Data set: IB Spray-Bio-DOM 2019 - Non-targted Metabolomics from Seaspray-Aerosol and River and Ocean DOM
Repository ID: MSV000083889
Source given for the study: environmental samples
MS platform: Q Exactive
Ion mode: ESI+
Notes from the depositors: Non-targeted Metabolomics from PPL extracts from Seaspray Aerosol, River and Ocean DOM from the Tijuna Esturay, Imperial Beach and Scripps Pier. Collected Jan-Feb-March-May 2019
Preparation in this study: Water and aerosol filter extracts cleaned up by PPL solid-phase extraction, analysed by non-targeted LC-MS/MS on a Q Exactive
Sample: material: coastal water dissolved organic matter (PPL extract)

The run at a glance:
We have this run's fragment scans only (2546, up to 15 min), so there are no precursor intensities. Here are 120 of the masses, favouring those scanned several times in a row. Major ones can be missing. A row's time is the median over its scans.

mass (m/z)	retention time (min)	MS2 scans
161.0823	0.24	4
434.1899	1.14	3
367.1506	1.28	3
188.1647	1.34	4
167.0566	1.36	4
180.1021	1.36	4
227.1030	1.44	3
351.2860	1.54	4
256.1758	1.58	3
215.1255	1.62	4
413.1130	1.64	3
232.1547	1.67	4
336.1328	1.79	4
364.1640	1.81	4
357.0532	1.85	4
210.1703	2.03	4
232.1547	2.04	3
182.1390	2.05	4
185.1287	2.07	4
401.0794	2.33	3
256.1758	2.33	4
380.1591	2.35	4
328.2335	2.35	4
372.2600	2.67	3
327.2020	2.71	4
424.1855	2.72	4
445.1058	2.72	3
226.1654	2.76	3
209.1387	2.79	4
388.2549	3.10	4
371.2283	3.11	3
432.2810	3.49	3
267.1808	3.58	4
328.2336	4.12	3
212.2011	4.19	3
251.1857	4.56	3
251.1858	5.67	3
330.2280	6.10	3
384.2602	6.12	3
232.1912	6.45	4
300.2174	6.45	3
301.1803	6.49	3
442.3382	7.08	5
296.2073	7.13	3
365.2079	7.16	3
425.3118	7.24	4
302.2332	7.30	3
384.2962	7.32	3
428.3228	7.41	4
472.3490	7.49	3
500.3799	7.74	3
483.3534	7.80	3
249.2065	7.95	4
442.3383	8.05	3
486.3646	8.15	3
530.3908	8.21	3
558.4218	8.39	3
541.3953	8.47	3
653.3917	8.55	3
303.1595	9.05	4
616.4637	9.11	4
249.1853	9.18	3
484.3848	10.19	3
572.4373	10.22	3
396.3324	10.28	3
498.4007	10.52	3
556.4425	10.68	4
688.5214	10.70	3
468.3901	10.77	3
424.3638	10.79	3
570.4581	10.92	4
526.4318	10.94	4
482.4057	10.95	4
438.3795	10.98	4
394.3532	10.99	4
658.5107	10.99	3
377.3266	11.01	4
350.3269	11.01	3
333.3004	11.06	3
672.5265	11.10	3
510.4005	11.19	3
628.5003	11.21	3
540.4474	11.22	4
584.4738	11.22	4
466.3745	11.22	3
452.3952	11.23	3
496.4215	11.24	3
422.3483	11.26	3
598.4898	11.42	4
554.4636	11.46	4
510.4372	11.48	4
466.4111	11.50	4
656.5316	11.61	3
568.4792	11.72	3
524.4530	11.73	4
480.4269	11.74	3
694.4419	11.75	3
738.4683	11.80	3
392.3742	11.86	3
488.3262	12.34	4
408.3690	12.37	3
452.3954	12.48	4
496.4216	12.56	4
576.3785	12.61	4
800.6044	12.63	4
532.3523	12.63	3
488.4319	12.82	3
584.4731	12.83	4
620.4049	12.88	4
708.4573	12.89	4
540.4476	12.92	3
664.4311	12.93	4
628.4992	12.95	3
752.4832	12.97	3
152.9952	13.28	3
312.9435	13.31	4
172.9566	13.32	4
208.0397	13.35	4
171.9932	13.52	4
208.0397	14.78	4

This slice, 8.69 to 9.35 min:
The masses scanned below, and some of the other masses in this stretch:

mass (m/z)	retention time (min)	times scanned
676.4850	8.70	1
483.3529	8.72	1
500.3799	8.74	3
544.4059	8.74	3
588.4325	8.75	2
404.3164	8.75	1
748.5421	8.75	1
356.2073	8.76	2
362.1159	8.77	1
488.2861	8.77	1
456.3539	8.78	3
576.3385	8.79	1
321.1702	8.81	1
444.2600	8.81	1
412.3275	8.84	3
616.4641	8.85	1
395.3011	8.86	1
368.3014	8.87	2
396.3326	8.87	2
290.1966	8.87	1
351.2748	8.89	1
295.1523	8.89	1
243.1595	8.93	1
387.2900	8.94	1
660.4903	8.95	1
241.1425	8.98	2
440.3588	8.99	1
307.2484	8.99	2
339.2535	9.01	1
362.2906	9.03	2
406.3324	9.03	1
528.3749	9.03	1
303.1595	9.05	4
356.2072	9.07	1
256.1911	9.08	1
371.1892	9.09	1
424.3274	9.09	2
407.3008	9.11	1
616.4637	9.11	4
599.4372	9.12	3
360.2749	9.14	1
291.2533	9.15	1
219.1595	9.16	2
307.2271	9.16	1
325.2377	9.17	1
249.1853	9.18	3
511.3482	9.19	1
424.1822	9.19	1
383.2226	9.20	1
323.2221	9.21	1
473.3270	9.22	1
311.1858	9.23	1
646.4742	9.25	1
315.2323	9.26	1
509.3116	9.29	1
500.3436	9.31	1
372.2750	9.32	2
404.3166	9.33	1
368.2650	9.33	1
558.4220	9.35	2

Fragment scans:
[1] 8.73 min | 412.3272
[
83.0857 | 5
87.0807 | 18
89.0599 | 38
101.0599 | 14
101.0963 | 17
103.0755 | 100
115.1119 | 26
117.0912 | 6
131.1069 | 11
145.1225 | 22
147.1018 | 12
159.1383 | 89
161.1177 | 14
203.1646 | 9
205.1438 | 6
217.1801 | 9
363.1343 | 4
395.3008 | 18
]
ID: Ion C20H46NO7+, likely [M+NH4]+ of C20H42O7; structure open. Likely class: Organooxygen compounds.
Assigned peaks:
83.0857 C6H11+
87.0807 C5H11O+
89.0599 C4H9O2+
101.0599 C5H9O2+
101.0963 C6H13O+
103.0755 C5H11O2+
115.1119 C7H15O+
117.0912 C6H13O2+
131.1069 C7H15O2+
145.1225 C8H17O2+
147.1018 C7H15O3+
159.1383 C9H19O2+
161.1177 C8H17O3+
203.1646 C11H23O3+
205.1438 C10H21O4+
217.1801 C12H25O3+
395.3008 C20H43O7+ loss of NH3

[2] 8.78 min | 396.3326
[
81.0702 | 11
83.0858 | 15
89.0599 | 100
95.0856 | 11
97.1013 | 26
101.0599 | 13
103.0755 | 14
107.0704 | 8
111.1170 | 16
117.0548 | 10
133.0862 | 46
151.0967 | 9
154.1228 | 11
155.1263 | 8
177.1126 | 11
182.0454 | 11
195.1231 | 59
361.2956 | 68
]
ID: Ion C20H46NO6+, likely [M+NH4]+ of C20H42O6; structure open.
Candidates for C20H42O6 [M+NH4]+, with the chance of each:
CCCCCCCCCCC(O)COCCOCCOCCOCCO: 0.23
OCCCCCCCCCCCCOCCOCCOCCOCCO: 0.06
other: 0.71
Assigned peaks:
81.0702 C6H9+
83.0858 C6H11+
89.0599 C4H9O2+
95.0856 C7H11+
97.1013 C7H13+
101.0599 C5H9O2+
103.0755 C5H11O2+
107.0704 C4H11O3+
111.1170 C8H15+
117.0548 C5H9O3+
151.0967 C6H15O4+
154.1228 C9H16NO+
177.1126 C8H17O4+
195.1231 C8H19O5+
361.2956 C20H41O5+ loss of H2O + NH3

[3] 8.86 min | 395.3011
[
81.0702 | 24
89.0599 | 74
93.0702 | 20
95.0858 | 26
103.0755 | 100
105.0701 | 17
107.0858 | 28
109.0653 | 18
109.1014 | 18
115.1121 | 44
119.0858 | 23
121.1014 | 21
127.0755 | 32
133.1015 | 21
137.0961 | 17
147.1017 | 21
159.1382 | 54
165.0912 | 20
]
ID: Comes out with scan 1, and the two masses fit one molecule, C20H42O7, as [M+NH4]+ there and [M+H]+ here. So this ion is probably C20H43O7+.
Assigned peaks:
81.0702 C6H9+
89.0599 C4H9O2+
93.0702 C7H9+
95.0858 C7H11+
103.0755 C5H11O2+
105.0701 C8H9+
107.0858 C8H11+
109.0653 C7H9O+
109.1014 C8H13+
115.1121 C7H15O+
119.0858 C9H11+
121.1014 C9H13+
127.0755 C7H11O2+
137.0961 C9H13O+
147.1017 C7H15O3+
159.1382 C9H19O2+
165.0912 C10H13O2+

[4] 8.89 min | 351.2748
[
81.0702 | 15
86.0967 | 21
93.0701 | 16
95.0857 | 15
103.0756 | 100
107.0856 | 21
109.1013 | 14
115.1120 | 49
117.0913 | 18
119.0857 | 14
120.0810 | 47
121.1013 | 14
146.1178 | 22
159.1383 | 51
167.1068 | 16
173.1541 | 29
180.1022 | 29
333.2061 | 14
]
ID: Small ions: 173.1541 C10H21O2+, 159.1383 C9H19O2+, 146.1178 C7H16NO2+, 121.1013 C9H13+, 120.0810 C8H10N+, 119.0857 C9H11+, 117.0913 C6H13O2+, 115.1120 C7H15O+, 109.1013 C8H13+, 107.0856 C8H11+, 103.0756 C5H11O2+, 95.0857 C7H11+, 93.0701 C7H9+, 86.0967 C5H12N+, 81.0702 C6H9+. Often a marker: 120.0810 (phenylalanine immonium), 86.0967 (leucine or isoleucine immonium); isomers are possible. No confident formula. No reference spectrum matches.

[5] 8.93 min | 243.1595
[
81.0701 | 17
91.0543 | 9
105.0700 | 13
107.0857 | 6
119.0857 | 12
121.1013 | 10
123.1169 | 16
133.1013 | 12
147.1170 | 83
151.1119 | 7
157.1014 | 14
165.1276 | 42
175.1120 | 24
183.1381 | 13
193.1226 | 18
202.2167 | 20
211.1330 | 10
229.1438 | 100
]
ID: Tentatively the lipid FA 12:2;O2 methyl ester (C13H22O4, [M+H]+).
Assigned peaks:
81.0701 C6H9+ loss of C7H14O4
91.0543 C7H7+
105.0700 C8H9+
107.0857 C8H11+ loss of C5H12O4
119.0857 C9H11+
121.1013 C9H13+ loss of C4H10O4
123.1169 C9H15+ loss of C4H8O4
147.1170 C11H15+
151.1119 C10H15O+ loss of C3H8O3
157.1014 C12H13+
165.1276 C11H17O+ loss of C2H6O3
175.1120 C12H15O+
183.1381 C11H19O2+ loss of C2H4O2
193.1226 C12H17O2+
211.1330 C12H19O3+ loss of CH4O
229.1438 C12H21O4+ loss of CH2

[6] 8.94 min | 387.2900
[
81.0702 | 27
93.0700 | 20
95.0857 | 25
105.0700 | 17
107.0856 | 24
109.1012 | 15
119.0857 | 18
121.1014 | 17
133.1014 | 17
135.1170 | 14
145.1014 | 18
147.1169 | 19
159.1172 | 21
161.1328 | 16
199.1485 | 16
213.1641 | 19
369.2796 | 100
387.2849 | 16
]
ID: Likely Cholic Acid, Methyl Ester, COC(=O)CCC(C)C1CCC2C3C(O)CC4CC(O)CCC4(C)C3CC(O)C12C (C25H42O5, [M+H-2H2O]+). Likely class: Steroids and steroid derivatives.
Candidates for C25H42O5 [M+H-2H2O]+, with the chance of each:
Cholic Acid, Methyl Ester, COC(=O)CCC(C)C1CCC2C3C(O)CC4CC(O)CCC4(C)C3CC(O)C12C: 0.90
other: 0.10
Assigned peaks:
81.0702 C6H9+
93.0700 C7H9+
95.0857 C7H11+
105.0700 C8H9+
107.0856 C8H11+
109.1012 C8H13+
119.0857 C9H11+
121.1014 C9H13+
135.1170 C10H15+
145.1014 C11H13+
147.1169 C11H15+
159.1172 C12H15+
161.1328 C12H17+
199.1485 C15H19+ loss of C10H20O3
213.1641 C16H21+ loss of C9H18O3
369.2796 C25H37O2+ loss of H2O

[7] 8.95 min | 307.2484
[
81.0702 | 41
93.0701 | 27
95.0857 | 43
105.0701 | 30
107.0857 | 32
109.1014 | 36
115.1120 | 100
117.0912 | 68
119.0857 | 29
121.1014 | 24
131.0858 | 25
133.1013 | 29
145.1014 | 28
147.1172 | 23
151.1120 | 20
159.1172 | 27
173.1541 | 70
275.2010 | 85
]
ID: Ion C16H35O5+, likely [M+H]+ of C16H34O5; structure open. A better scan would help confirm this.
Candidates for C16H34O5 [M+H]+, with the chance of each:
CCCCOCC(C)OCC(C)OCC(C)OCC(C)O: 0.19
2-[2-[2-(2-butoxypropoxy)propoxy]propoxy]propan-1-ol, CCCCOC(C)COC(C)COC(C)COC(C)CO: 0.06
other: 0.75
Assigned peaks:
81.0702 C6H9+
93.0701 C7H9+
95.0857 C7H11+
105.0701 C8H9+
107.0857 C8H11+
109.1014 C8H13+
115.1120 C7H15O+ loss of C9H20O4
117.0912 C6H13O2+ loss of C10H22O3
119.0857 C9H11+
121.1014 C9H13+
131.0858 C10H11+
145.1014 C11H13+
147.1172 C11H15+
151.1120 C10H15O+
159.1172 C12H15+
173.1541 C10H21O2+ loss of C6H14O3

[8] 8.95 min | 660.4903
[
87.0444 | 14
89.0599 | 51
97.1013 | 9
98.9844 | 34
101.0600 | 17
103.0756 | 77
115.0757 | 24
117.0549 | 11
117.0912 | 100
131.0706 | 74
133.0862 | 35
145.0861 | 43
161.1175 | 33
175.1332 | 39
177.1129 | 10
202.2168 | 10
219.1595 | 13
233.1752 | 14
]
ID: Ion C32H70NO12+, likely [M+NH4]+ of C32H66O12; structure open.
Assigned peaks:
87.0444 C4H7O2+
89.0599 C4H9O2+
97.1013 C7H13+
101.0600 C5H9O2+
103.0756 C5H11O2+
115.0757 C6H11O2+
117.0549 C5H9O3+
117.0912 C6H13O2+
131.0706 C6H11O3+
145.0861 C7H13O3+
161.1175 C8H17O3+
175.1332 C9H19O3+
177.1129 C8H17O4+
202.2168 C12H28NO+
219.1595 C11H23O4+
233.1752 C12H25O4+

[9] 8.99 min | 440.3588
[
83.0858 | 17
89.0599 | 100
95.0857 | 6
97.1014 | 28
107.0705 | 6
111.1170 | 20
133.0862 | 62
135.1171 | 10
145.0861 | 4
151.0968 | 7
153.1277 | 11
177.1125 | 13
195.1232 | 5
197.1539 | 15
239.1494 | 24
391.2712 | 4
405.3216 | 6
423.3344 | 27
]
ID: Ion C22H50NO7+, likely [M+NH4]+ of C22H46O7; structure open.
Candidates for C22H46O7 [M+NH4]+, with the chance of each:
OCCCCCCCCCCCCOCCOCCOCCOCCOCCO: 0.21
CCCCCCCCCCC(O)COCCOCCOCCOCCOCCO: 0.05
other: 0.74
Assigned peaks:
83.0858 C6H11+
89.0599 C4H9O2+
95.0857 C7H11+
97.1014 C7H13+
107.0705 C4H11O3+
111.1170 C8H15+
135.1171 C10H15+
145.0861 C7H13O3+
151.0968 C6H15O4+
153.1277 C10H17O+
177.1125 C8H17O4+
195.1232 C8H19O5+
197.1539 C12H21O2+
239.1494 C10H23O6+
405.3216 C22H45O6+ loss of H2O + NH3

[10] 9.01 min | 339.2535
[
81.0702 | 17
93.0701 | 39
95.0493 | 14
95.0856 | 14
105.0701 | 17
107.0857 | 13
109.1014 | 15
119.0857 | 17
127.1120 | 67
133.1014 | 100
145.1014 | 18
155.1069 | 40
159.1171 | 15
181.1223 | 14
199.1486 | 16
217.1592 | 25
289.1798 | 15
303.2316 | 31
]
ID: Ion C20H35O4+, likely [M+H]+ of C20H34O4; structure open.
Assigned peaks:
81.0702 C6H9+
93.0701 C7H9+
95.0493 C6H7O+
95.0856 C7H11+
105.0701 C8H9+
107.0857 C8H11+
109.1014 C8H13+
119.0857 C9H11+
127.1120 C8H15O+
145.1014 C11H13+
155.1069 C9H15O2+ loss of C11H20O2
159.1171 C12H15+
181.1223 C11H17O2+ loss of C9H18O2
303.2316 C20H31O2+ loss of 2 H2O

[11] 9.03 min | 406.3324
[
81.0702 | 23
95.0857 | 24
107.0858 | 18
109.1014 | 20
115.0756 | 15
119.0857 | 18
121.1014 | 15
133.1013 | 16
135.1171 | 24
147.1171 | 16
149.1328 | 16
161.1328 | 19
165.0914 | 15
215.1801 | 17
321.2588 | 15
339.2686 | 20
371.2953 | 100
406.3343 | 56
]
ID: Ion formula C25H44NO3+; adduct and structure open. Likely class: Steroids and steroid derivatives.
Assigned peaks:
81.0702 C6H9+
95.0857 C7H11+
107.0858 C8H11+
109.1014 C8H13+
115.0756 C6H11O2+
119.0857 C9H11+
121.1014 C9H13+
135.1171 C10H15+
147.1171 C11H15+
149.1328 C11H17+
161.1328 C12H17+
165.0914 C10H13O2+
215.1801 C16H23+ loss of C9H21NO3
321.2588 C24H33+
339.2686 C24H35O+
371.2953 C25H39O2+ loss of H2O + NH3
406.3343 C25H44NO3+ precursor

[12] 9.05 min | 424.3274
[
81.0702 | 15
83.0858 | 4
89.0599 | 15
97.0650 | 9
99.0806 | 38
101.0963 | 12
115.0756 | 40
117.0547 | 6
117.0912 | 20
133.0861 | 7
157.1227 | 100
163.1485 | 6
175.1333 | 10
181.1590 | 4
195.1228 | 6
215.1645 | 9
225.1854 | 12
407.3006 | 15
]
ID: Ion C21H46NO7+, likely [M+NH4]+ of C21H42O7; structure open. Likely class: Organooxygen compounds.
Candidates for C21H42O7 [M+NH4]+, with the chance of each:
C=CCOCC(C)OCC(C)OCC(C)OCC(C)OCC(C)OCC(C)O: 0.41
other: 0.59
Assigned peaks:
81.0702 C6H9+
83.0858 C6H11+
89.0599 C4H9O2+
97.0650 C6H9O+
99.0806 C6H11O+
101.0963 C6H13O+
115.0756 C6H11O2+
117.0547 C5H9O3+
117.0912 C6H13O2+
157.1227 C9H17O2+
163.1485 C12H19+
175.1333 C9H19O3+
181.1590 C12H21O+
195.1228 C8H19O5+
215.1645 C12H23O3+
225.1854 C14H25O2+
407.3006 C21H43O7+ loss of NH3

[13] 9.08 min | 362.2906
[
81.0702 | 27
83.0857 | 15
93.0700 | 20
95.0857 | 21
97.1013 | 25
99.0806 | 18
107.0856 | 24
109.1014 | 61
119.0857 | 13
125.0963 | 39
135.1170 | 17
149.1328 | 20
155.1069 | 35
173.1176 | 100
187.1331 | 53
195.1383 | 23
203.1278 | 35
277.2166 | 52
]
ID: Ion C19H40NO5+, likely [M+NH4]+ of C19H36O5; structure open. Likely class: Fatty Acyls.
Assigned peaks:
81.0702 C6H9+
83.0857 C6H11+
93.0700 C7H9+
95.0857 C7H11+
97.1013 C7H13+
99.0806 C6H11O+
107.0856 C8H11+
109.1014 C8H13+
119.0857 C9H11+
125.0963 C8H13O+
135.1170 C10H15+
149.1328 C11H17+
155.1069 C9H15O2+
173.1176 C9H17O3+ loss of C10H23NO2
187.1331 C10H19O3+ loss of C9H21NO2
195.1383 C12H19O2+
203.1278 C10H19O4+ loss of C9H21NO
277.2166 C18H29O2+

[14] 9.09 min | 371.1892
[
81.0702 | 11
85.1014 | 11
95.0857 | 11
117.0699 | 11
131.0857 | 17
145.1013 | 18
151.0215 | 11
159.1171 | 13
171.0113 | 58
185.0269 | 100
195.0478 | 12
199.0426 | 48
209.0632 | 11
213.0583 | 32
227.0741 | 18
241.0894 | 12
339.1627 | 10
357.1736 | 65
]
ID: Ion C19H31O5S+, likely [M+H]+ of C19H30O5S; structure open. Likely class: Benzene and substituted derivatives.
Assigned peaks:
81.0702 C6H9+
85.1014 C6H13+
95.0857 C7H11+
117.0699 C9H9+
131.0857 C10H11+
145.1013 C11H13+
151.0215 C8H7OS+
159.1171 C12H15+
171.0113 C7H7O3S+
185.0269 C8H9O3S+ loss of C11H22O2
195.0478 C10H11O2S+ loss of C9H20O3
199.0426 C9H11O3S+ loss of C10H20O2
209.0632 C11H13O2S+ loss of C8H18O3
213.0583 C10H13O3S+ loss of C9H18O2
227.0741 C11H15O3S+ loss of C8H16O2
241.0894 C12H17O3S+ loss of C7H14O2
339.1627 C18H27O4S+ loss of CH4O
357.1736 C18H29O5S+ loss of CH2

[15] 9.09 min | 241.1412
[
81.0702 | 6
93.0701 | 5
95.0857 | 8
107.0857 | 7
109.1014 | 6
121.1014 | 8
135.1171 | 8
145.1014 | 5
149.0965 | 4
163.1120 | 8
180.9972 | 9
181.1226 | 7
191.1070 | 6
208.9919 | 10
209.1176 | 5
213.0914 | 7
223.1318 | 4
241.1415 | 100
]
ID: Ion C11H22NaO4+, likely [M+Na]+ of C11H22O4; structure open. This ion alone may not settle the call.
Assigned peaks:
81.0702 C6H9+
93.0701 C7H9+
95.0857 C7H11+
107.0857 C8H11+
109.1014 C8H13+
121.1014 C9H13+
135.1171 C10H15+
145.1014 C11H13+
149.0965 C10H13O+
163.1120 C11H15O+
181.1226 C11H17O2+
223.1318 C11H20NaO3+ loss of H2O
241.1415 C11H22NaO4+ precursor

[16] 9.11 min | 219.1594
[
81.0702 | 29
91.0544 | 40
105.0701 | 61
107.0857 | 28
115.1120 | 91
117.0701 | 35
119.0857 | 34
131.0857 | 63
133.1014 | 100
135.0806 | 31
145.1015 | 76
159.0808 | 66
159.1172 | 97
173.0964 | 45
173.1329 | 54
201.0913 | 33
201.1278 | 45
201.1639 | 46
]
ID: Ion C11H23O4+, likely [M+H]+ of C11H22O4; structure open.
Assigned peaks:
81.0702 C6H9+
91.0544 C7H7+
105.0701 C8H9+
107.0857 C8H11+
115.1120 C7H15O+ loss of C4H8O3
117.0701 C9H9+
119.0857 C9H11+
131.0857 C10H11+
135.0806 C9H11O+

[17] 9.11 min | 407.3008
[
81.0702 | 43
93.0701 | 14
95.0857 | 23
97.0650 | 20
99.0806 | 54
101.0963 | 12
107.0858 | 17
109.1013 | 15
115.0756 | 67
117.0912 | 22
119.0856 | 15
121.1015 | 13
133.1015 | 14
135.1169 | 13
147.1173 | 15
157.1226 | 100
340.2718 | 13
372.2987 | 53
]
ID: Elutes with scan 12, and the two masses fit one molecule, C21H42O7, as [M+NH4]+ there and [M+H]+ here. So this ion is probably C21H43O7+.
Candidates for C21H42O7 [M+H]+, with the chance of each:
C=CCOCC(C)OCC(C)OCC(C)OCC(C)OCC(C)OCC(C)O: 0.46
other: 0.54
Assigned peaks:
81.0702 C6H9+
93.0701 C7H9+
95.0857 C7H11+
97.0650 C6H9O+
99.0806 C6H11O+
101.0963 C6H13O+
107.0858 C8H11+
109.1013 C8H13+
115.0756 C6H11O2+
117.0912 C6H13O2+
119.0856 C9H11+
121.1015 C9H13+
135.1169 C10H15+
147.1173 C11H15+
157.1226 C9H17O2+

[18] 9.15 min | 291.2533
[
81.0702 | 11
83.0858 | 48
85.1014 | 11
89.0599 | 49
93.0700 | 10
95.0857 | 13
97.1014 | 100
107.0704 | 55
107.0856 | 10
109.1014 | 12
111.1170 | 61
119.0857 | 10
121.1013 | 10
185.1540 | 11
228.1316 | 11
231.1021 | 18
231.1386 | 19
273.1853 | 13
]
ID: Ion C16H35O4+, likely [M+H]+ of C16H34O4; structure open.
Assigned peaks:
81.0702 C6H9+
83.0858 C6H11+
85.1014 C6H13+
93.0700 C7H9+
95.0857 C7H11+
97.1014 C7H13+
107.0704 C4H11O3+ loss of C12H24O
107.0856 C8H11+
109.1014 C8H13+
111.1170 C8H15+
119.0857 C9H11+
121.1013 C9H13+

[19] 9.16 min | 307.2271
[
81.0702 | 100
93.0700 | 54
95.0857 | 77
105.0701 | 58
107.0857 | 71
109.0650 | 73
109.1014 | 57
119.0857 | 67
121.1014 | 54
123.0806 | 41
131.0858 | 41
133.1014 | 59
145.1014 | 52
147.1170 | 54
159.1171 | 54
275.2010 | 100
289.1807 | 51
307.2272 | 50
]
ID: Ion formula C19H31O3+; adduct and structure open.
Assigned peaks:
81.0702 C6H9+
93.0700 C7H9+
95.0857 C7H11+
105.0701 C8H9+
107.0857 C8H11+
109.0650 C7H9O+ loss of C12H22O2
109.1014 C8H13+ loss of C11H18O3
119.0857 C9H11+ loss of C10H20O3
121.1014 C9H13+ loss of C10H18O3
123.0806 C8H11O+ loss of C11H20O2
131.0858 C10H11+ loss of C9H20O3
145.1014 C11H13+ loss of C8H18O3
147.1170 C11H15+ loss of C8H16O3
159.1171 C12H15+ loss of C7H16O3
275.2010 C18H27O2+ loss of CH4O
307.2272 C19H31O3+ precursor

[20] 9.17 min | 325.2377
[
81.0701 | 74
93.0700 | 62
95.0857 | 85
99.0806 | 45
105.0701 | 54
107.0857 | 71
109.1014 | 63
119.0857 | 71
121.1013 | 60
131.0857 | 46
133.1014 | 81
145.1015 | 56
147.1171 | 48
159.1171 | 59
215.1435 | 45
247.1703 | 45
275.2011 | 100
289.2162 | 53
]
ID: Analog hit: FA 18:2;O3 | [M+H-H2O]+ | delta +14.0157 | +CH2. That gives C19H33O4+. Probably one more CH2 (methylated form or homolog); the site is not known. Treat the relationship as a lead only.
Assigned peaks:
81.0701 C6H9+
93.0700 C7H9+
95.0857 C7H11+
105.0701 C8H9+
107.0857 C8H11+
109.1014 C8H13+
119.0857 C9H11+
121.1013 C9H13+
131.0857 C10H11+
145.1015 C11H13+
147.1171 C11H15+ loss of C8H18O4
159.1171 C12H15+
275.2011 C18H27O2+
289.2162 C19H29O2+ loss of 2 H2O

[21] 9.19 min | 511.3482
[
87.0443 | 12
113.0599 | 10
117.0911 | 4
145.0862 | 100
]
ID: Best ion formula, uncertain: C25H51O10+. This ion alone may not settle the call.
Assigned peaks:
87.0443 C4H7O2+
113.0599 C6H9O2+
117.0911 C6H13O2+
145.0862 C7H13O3+

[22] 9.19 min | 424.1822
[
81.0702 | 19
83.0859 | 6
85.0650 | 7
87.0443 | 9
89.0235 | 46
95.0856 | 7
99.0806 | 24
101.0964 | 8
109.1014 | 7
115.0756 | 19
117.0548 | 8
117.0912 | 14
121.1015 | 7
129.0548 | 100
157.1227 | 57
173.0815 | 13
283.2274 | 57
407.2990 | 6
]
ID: Ion C17H30NO11+, likely [M+NH4]+ of C17H26O11; structure open. Likely class: Carboxylic acids and derivatives.
Candidates for C17H26O11 [M+NH4]+, with the chance of each:
C=CCOC(=O)OCCOCCOC(=O)OCCOCCOC(=O)OCC=C (in silico): 0.14
other: 0.86
Assigned peaks:
81.0702 C6H9+
83.0859 C6H11+
85.0650 C5H9O+
87.0443 C4H7O2+
89.0235 C3H5O3+
95.0856 C7H11+
99.0806 C6H11O+
101.0964 C6H13O+
109.1014 C8H13+
115.0756 C6H11O2+
117.0548 C5H9O3+
117.0912 C6H13O2+
121.1015 C9H13+
129.0548 C6H9O3+
157.1227 C9H17O2+
173.0815 C8H13O4+

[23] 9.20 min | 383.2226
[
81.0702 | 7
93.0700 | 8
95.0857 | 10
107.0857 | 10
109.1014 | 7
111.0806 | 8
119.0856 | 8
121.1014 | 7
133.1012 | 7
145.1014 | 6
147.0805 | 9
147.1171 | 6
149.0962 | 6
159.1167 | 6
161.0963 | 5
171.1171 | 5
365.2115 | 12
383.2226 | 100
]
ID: Best ion formula, uncertain: C24H31O4+.
Assigned peaks:
81.0702 C6H9+
93.0700 C7H9+
95.0857 C7H11+
107.0857 C8H11+
109.1014 C8H13+
111.0806 C7H11O+
119.0856 C9H11+
121.1014 C9H13+
145.1014 C11H13+
147.0805 C10H11O+
147.1171 C11H15+
149.0962 C10H13O+
159.1167 C12H15+
161.0963 C11H13O+
171.1171 C13H15+
365.2115 C24H29O3+ loss of H2O
383.2226 C24H31O4+ precursor

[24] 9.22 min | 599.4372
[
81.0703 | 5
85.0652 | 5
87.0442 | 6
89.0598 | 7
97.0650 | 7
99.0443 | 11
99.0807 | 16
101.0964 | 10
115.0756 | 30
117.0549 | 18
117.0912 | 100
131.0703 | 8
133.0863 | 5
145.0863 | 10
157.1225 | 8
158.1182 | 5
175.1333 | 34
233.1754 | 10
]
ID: PPG (10), CC(O)COC(C)COC(C)COC(C)COC(C)COC(C)COC(C)COC(C)COC(C)COC(C)CO or a close isomer (C30H62O11, [M+H]+). Likely class: Organooxygen compounds.
Candidates for C30H62O11 [M+H]+, with the chance of each:
PPG (10), CC(O)COC(C)COC(C)COC(C)COC(C)COC(C)COC(C)COC(C)COC(C)COC(C)CO: 0.49
CC(O)COC(C)COC(C)COC(C)COC(C)COCC(C)OCC(C)OCC(C)OCC(C)OCC(C)O: 0.09
other: 0.42
Assigned peaks:
81.0703 C6H9+
85.0652 C5H9O+
87.0442 C4H7O2+
89.0598 C4H9O2+
97.0650 C6H9O+
99.0443 C5H7O2+
99.0807 C6H11O+
101.0964 C6H13O+
115.0756 C6H11O2+
117.0549 C5H9O3+
117.0912 C6H13O2+
131.0703 C6H11O3+
145.0863 C7H13O3+
157.1225 C9H17O2+
175.1333 C9H19O3+
233.1754 C12H25O4+

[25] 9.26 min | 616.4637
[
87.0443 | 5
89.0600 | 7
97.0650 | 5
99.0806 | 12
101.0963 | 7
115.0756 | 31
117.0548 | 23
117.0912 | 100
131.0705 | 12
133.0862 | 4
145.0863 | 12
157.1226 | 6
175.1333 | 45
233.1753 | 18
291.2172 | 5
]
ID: Comes out with scan 24, and the two masses fit one molecule, C30H62O11, as [M+H]+ there and [M+NH4]+ here. PPG (10), CC(O)COC(C)COC(C)COC(C)COC(C)COC(C)COC(C)COC(C)COC(C)COC(C)CO or a close isomer (C30H62O11, [M+NH4]+).
Candidates for C30H62O11 [M+NH4]+, with the chance of each:
PPG (10), CC(O)COC(C)COC(C)COC(C)COC(C)COC(C)COC(C)COC(C)COC(C)COC(C)CO: 0.47
CC(O)COC(C)COC(C)COC(C)COC(C)COCC(C)OCC(C)OCC(C)OCC(C)OCC(C)O: 0.10
other: 0.43
Assigned peaks:
87.0443 C4H7O2+
89.0600 C4H9O2+
97.0650 C6H9O+
99.0806 C6H11O+
101.0963 C6H13O+
115.0756 C6H11O2+
117.0548 C5H9O3+
117.0912 C6H13O2+
131.0705 C6H11O3+
145.0863 C7H13O3+
157.1226 C9H17O2+
175.1333 C9H19O3+
233.1753 C12H25O4+
291.2172 C15H31O5+

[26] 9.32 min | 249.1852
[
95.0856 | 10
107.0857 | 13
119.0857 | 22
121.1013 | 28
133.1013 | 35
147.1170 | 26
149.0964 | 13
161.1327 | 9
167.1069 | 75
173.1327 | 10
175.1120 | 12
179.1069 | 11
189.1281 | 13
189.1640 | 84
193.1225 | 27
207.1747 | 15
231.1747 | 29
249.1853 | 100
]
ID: Ion C16H25O2+, likely [M+H]+ of C16H24O2; structure open.
Assigned peaks:
95.0856 C7H11+ loss of C9H14O2
107.0857 C8H11+ loss of C8H14O2
119.0857 C9H11+ loss of C7H14O2
121.1013 C9H13+ loss of C7H12O2
147.1170 C11H15+ loss of C5H10O2
149.0964 C10H13O+ loss of C6H12O
161.1327 C12H17+ loss of C4H8O2
167.1069 C10H15O2+ loss of C6H10
173.1327 C13H17+ loss of C3H8O2
175.1120 C12H15O+ loss of C4H10O
179.1069 C11H15O2+ loss of C5H10
189.1281 C13H17O+ loss of C3H8O
189.1640 C14H21+ loss of C2H4O2
193.1225 C12H17O2+ loss of C4H8
207.1747 C14H23O+ loss of C2H2O
231.1747 C16H23O+ loss of H2O
249.1853 C16H25O2+ precursor

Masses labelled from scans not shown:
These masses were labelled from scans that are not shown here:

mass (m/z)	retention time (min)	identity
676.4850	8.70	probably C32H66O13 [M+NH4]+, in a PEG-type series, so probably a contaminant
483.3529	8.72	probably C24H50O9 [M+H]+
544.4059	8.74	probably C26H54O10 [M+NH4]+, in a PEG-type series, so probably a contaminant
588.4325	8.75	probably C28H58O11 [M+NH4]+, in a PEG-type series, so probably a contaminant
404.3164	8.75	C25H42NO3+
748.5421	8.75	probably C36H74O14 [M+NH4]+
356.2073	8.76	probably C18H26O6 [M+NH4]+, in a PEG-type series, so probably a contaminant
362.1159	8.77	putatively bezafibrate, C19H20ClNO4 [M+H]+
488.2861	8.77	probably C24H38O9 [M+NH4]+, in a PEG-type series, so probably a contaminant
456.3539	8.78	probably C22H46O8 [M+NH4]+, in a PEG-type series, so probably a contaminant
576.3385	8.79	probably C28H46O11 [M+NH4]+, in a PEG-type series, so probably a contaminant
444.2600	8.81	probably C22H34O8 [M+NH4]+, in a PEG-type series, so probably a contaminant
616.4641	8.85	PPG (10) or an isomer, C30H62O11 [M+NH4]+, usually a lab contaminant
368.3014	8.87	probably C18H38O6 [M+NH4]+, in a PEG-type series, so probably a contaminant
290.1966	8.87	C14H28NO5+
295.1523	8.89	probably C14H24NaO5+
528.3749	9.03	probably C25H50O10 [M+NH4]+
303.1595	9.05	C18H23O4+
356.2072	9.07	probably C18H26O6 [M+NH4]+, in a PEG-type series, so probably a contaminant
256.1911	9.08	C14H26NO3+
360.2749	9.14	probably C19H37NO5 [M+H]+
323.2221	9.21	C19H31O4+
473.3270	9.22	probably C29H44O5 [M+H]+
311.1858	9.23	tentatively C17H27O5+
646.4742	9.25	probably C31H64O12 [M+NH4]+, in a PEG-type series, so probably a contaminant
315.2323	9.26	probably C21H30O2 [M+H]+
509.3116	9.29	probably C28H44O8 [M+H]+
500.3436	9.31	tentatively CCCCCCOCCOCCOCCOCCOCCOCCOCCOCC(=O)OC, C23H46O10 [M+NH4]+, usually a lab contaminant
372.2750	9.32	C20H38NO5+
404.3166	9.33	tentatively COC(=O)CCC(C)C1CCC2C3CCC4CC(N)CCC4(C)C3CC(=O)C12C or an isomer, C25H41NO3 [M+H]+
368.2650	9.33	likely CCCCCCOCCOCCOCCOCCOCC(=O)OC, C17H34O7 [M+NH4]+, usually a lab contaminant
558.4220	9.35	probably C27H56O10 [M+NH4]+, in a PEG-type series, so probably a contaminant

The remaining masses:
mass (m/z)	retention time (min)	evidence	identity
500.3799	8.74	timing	probably [M+NH4]+ of the molecule that gives 483.3529 (C24H50O9)
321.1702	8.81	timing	probably [M+H-H2O]+ of the molecule that gives 356.2073 (C18H26O6), in a PEG-type series, so probably a contaminant
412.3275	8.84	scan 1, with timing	probably [M+NH4]+ of the molecule that gives 395.3011 (C20H42O7)
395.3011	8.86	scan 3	probably C20H42O7 [M+H]+
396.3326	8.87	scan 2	probably C20H42O6 [M+NH4]+
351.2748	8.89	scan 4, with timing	probably [M+H]+ of the molecule that gives 368.3014 (C18H38O6), in a PEG-type series, so probably a contaminant
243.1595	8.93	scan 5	tentatively FA 12:2;O2 methyl ester, C13H22O4 [M+H]+
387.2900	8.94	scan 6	likely Cholic Acid, Methyl Ester, C25H42O5 [M+H-2H2O]+
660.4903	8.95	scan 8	probably C32H66O12 [M+NH4]+
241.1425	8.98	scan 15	probably C11H22O4 [M+Na]+
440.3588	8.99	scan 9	probably C22H46O7 [M+NH4]+
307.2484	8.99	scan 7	probably C16H34O5 [M+H]+
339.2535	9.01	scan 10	probably C20H34O4 [M+H]+
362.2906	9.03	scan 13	probably C19H36O5 [M+NH4]+
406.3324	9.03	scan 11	C25H44NO3+
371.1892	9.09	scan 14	probably C19H30O5S [M+H]+
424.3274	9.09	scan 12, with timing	probably [M+NH4]+ of the molecule that gives 407.3008 (C21H42O7)
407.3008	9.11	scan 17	probably C21H42O7 [M+H]+
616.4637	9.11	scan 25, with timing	probably [M+NH4]+ of the molecule that gives 599.4372 (PPG (10) or an isomer), usually a lab contaminant
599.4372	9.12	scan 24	PPG (10) or an isomer, C30H62O11 [M+H]+, usually a lab contaminant
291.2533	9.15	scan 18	probably C16H34O4 [M+H]+
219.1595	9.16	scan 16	probably C11H22O4 [M+H]+
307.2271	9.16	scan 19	C19H31O3+
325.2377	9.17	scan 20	C19H33O4+
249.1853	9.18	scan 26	probably C16H24O2 [M+H]+
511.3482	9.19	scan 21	tentatively C25H51O10+
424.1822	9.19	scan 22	probably C17H26O11 [M+NH4]+
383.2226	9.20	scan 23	tentatively C24H31O4+

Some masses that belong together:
- At 8.72 min, 2 masses probably come from one molecule, C24H50O9: 483.3529 [M+H]+ and 500.3799 [M+NH4]+.
- At 8.76 min, 2 masses probably come from one molecule, C18H26O6, in a PEG-type series, so probably a contaminant: 356.2073 [M+NH4]+ and 321.1702 [M+H-H2O]+.
- At 8.86 min, 2 masses probably come from one molecule, C20H42O7: 395.3011 [M+H]+ and 412.3275 [M+NH4]+.
- At 8.87 min, 2 masses probably come from one molecule, C18H38O6, in a PEG-type series, so probably a contaminant: 368.3014 [M+NH4]+ and 351.2748 [M+H]+.
- At 9.11 min, 2 masses probably come from one molecule, C21H42O7: 407.3008 [M+H]+ and 424.3274 [M+NH4]+.
- At 9.12 min, 2 masses probably come from one molecule, PPG (10) or an isomer (C30H62O11), usually a lab contaminant: 599.4372 [M+H]+ and 616.4637 [M+NH4]+.